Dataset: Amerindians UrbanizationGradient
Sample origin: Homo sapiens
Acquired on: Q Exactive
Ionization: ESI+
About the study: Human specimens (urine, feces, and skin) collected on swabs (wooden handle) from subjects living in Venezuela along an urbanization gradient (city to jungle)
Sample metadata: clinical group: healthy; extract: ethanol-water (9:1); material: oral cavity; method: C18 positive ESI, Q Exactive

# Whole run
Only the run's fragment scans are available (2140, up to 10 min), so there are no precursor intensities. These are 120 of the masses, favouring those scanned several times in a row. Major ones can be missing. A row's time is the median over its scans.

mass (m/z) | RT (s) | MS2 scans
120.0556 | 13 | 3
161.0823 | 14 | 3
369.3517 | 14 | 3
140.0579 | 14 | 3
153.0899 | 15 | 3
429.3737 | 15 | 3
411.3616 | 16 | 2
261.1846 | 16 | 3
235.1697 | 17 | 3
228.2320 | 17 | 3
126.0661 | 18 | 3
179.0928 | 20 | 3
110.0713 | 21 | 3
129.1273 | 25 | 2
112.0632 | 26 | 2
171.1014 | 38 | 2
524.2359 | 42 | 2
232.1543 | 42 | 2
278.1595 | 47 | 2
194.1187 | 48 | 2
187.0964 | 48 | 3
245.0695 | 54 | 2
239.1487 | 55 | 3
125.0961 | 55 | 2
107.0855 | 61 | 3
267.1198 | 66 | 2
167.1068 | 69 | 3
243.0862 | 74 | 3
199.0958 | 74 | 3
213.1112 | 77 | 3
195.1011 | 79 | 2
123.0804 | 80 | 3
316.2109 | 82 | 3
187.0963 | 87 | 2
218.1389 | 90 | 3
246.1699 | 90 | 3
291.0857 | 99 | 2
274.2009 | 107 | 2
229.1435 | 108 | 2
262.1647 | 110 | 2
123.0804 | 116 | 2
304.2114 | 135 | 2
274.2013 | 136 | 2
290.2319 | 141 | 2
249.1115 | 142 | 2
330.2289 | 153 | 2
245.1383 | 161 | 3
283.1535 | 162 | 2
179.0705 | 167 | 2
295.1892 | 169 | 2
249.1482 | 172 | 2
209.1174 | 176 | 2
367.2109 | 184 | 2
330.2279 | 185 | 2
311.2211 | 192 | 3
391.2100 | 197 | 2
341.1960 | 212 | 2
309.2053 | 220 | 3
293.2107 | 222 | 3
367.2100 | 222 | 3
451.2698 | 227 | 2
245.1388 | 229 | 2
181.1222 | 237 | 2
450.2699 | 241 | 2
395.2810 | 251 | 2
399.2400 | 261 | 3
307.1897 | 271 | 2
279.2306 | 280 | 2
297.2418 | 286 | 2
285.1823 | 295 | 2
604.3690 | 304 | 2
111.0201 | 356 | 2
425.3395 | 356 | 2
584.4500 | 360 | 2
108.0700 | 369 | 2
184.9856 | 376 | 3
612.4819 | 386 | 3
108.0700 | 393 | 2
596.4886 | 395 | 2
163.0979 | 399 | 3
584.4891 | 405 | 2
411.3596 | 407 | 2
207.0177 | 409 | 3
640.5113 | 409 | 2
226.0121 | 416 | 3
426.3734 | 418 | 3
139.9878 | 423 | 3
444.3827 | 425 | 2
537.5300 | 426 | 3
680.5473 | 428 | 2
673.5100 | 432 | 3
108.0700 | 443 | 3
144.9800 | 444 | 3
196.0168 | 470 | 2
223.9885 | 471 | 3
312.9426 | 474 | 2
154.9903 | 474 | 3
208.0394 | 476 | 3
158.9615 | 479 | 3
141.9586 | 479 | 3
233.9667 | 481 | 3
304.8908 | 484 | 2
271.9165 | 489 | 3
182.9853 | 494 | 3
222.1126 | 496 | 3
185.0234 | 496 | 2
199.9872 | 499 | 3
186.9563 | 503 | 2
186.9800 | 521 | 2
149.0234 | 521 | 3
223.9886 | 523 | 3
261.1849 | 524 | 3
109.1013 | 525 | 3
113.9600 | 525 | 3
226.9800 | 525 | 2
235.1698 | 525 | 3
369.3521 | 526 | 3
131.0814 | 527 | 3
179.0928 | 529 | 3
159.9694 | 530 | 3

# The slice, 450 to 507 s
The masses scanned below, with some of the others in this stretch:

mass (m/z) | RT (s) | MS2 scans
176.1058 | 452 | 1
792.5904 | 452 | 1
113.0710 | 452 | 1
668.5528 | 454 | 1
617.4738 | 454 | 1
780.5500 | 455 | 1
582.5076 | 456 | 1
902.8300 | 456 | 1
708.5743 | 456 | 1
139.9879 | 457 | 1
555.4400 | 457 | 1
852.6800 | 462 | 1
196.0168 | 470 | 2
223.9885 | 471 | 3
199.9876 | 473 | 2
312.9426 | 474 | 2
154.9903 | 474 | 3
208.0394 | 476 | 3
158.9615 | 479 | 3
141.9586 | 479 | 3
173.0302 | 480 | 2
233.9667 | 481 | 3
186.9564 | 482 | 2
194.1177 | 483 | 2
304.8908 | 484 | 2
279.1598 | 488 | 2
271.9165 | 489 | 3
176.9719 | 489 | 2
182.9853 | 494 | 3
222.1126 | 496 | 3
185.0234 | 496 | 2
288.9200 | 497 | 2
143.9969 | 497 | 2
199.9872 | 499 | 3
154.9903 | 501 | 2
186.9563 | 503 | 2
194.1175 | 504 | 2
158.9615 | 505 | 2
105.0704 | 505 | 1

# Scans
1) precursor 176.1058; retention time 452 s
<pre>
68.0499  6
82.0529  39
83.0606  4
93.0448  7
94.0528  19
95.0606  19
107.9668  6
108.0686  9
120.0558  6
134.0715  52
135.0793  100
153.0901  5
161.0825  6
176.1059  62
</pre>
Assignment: By mass alone: 68.0499 C4H6N+.

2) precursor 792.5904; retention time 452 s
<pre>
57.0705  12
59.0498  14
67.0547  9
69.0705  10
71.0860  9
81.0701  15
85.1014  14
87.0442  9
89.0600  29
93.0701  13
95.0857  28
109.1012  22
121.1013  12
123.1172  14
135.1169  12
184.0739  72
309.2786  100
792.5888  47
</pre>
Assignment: Composition C46H83NO7P+; not identified further. Estimated probability 0.95. Likely class: Glycerophospholipids. A better scan would help confirm this.
Fragment ions:
  57.0705 C4H9+
  59.0498 C3H7O+
  67.0547 C5H7+
  69.0705 C5H9+
  71.0860 C5H11+
  81.0701 C6H9+
  85.1014 C6H13+
  87.0442 C4H7O2+
  93.0701 C7H9+
  95.0857 C7H11+
  109.1012 C8H13+
  123.1172 C9H15+
  135.1169 C10H15+
  184.0739 C5H15NO4P+
  309.2786 C20H37O2+
  792.5888 C46H83NO7P+ (precursor)

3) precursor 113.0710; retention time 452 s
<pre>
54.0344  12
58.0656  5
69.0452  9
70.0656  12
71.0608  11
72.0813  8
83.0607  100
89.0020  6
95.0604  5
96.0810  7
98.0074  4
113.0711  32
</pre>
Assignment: Likely formula C5H8N2O ([M+H]+, ion C5H9N2O+). Estimated probability 0.77.
Fragment ions:
  54.0344 C3H4N+ loss of C2H5NO
  58.0656 C3H8N+ loss of C2HNO
  69.0452 C3H5N2+ loss of C2H4O
  70.0656 C4H8N+ loss of HNCO
  71.0608 C3H7N2+ loss of C2H2O
  83.0607 C4H7N2+ loss of CH2O
  95.0604 C5H7N2+ loss of H2O
  113.0711 C5H9N2O+ (precursor)

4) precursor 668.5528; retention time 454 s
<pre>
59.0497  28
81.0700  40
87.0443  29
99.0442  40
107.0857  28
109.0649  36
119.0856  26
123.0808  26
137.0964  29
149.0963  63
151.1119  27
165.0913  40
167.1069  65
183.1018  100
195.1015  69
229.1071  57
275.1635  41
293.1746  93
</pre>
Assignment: By mass alone: 137.0964 C9H13O+, 119.0856 C9H11+, 107.0857 C8H11+, 87.0443 C4H7O2+, 81.0700 C6H9+, 59.0497 C3H7O+.

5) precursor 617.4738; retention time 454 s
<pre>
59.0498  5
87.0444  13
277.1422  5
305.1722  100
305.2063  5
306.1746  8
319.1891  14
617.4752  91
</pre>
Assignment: Formula candidates: C33H65N2O8+ 0.11. By mass alone: 87.0444 C4H7O2+.

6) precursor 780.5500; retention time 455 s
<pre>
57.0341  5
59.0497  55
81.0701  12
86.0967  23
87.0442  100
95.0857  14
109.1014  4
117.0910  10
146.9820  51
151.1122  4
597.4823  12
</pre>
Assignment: Best ion formula, uncertain: C42H80NNaO8P+. Estimated probability 0.88.
Fragment ions:
  57.0341 C3H5O+
  59.0497 C3H7O+
  81.0701 C6H9+
  86.0967 C5H12N+
  87.0442 C4H7O2+
  95.0857 C7H11+
  109.1014 C8H13+
  117.0910 C6H13O2+
  146.9820 C2H5NaO4P+
  151.1122 C10H15O+

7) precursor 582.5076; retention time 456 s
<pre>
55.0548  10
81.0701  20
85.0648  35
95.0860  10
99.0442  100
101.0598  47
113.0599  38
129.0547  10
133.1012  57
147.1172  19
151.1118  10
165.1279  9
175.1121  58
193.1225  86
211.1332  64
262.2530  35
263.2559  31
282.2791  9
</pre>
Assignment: Formula candidates: C35H68NO5+ 0.78. If right, neutral C35H64O5, [M+NH4]+. Assuming C35H68NO5+: fragments: 282.2791 C18H36NO+, 262.2530 C18H32N+, 211.1332 C12H19O3+, 193.1225 C12H17O2+, 175.1121 C12H15O+, 165.1279 C11H17O+, 151.1118 C10H15O+, 147.1172 C11H15+, 129.0547 C6H9O3+, 113.0599 C6H9O2+, 101.0598 C5H9O2+, 99.0442 C5H7O2+, 95.0860 C7H11+, 85.0648 C5H9O+, 81.0701 C6H9+, 55.0548 C4H7+.

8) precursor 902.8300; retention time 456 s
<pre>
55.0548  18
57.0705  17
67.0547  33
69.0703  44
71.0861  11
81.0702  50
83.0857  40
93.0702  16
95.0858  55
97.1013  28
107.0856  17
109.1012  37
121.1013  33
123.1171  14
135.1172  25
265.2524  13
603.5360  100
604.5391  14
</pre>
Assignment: By mass alone: 135.1172 C10H15+, 123.1171 C9H15+, 109.1012 C8H13+, 107.0856 C8H11+, 97.1013 C7H13+, 95.0858 C7H11+, 93.0702 C7H9+, 83.0857 C6H11+, 81.0702 C6H9+, 71.0861 C5H11+, 69.0703 C5H9+, 67.0547 C5H7+, 57.0705 C4H9+, 55.0548 C4H7+.

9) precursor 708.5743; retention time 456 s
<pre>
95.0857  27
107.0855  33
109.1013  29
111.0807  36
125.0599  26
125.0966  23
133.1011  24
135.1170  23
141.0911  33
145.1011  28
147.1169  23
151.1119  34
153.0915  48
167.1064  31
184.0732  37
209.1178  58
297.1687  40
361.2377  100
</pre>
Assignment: Formula candidates: C42H78NO7+ 0.37. By mass alone: 147.1169 C11H15+, 145.1011 C11H13+, 135.1170 C10H15+, 111.0807 C7H11O+, 109.1013 C8H13+, 107.0855 C8H11+, 95.0857 C7H11+.

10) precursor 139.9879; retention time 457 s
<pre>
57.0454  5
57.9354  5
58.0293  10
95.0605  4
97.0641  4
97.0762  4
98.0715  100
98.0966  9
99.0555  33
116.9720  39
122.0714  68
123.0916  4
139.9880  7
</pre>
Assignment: Reads as inorganic or metal-containing ion. A better scan would help confirm this. Estimated probability 0.78.

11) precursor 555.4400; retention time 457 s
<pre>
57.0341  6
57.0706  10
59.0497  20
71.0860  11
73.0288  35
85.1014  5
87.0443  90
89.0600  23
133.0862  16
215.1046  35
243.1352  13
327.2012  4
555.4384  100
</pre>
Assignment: By mass alone: 89.0600 C4H9O2+, 87.0443 C4H7O2+, 85.1014 C6H13+, 73.0288 C3H5O2+, 71.0860 C5H11+, 59.0497 C3H7O+, 57.0706 C4H9+, 57.0341 C3H5O+.

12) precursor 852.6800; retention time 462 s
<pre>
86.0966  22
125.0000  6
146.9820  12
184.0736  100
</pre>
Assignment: Tentatively the lipid PC O-42:4 (C50H94NO7P, [M+H]+). Estimated probability 0.68.
Fragment ions:
  86.0966 C5H12N+
  125.0000 C2H6O4P+
  184.0736 C5H15NO4P+

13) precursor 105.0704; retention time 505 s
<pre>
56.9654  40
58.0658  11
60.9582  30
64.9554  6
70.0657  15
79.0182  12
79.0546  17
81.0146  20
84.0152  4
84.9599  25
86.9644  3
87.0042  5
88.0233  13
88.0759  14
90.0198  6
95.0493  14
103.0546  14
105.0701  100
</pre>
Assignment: By mass alone: 103.0546 C8H7+, 79.0546 C6H7+.

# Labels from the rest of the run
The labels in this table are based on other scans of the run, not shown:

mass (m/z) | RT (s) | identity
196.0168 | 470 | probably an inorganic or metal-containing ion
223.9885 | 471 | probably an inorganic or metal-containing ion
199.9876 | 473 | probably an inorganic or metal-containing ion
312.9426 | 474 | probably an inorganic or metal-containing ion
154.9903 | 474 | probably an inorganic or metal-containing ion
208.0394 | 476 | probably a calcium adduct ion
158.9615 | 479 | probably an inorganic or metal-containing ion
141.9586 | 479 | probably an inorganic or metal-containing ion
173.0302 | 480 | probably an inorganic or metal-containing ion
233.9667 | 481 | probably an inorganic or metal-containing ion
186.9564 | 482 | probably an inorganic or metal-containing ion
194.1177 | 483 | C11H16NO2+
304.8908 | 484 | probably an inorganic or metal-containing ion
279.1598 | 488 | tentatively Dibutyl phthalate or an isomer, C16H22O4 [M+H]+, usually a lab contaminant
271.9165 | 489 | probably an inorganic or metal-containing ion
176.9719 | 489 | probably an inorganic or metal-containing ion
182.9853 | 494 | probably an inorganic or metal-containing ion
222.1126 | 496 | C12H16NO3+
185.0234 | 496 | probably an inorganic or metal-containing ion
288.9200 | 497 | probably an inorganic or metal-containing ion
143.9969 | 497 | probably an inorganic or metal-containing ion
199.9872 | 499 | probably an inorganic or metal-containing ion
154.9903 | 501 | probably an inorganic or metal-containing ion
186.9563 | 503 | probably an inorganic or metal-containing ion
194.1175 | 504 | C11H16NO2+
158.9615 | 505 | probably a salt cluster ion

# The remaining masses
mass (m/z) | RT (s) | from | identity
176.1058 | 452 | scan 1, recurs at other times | unassigned (perhaps background, or a peak's tail)
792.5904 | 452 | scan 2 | probably C46H83NO7P+
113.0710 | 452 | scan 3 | probably C5H8N2O [M+H]+
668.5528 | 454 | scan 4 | unassigned
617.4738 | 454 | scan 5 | unassigned
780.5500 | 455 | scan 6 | tentatively C42H80NNaO8P+
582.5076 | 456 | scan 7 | unassigned
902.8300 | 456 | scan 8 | unassigned
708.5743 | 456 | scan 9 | unassigned
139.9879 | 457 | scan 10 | probably an inorganic or metal-containing ion
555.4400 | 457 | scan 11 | unassigned
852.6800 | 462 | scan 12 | tentatively PC O-42:4, C50H94NO7P [M+H]+
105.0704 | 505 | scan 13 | unassigned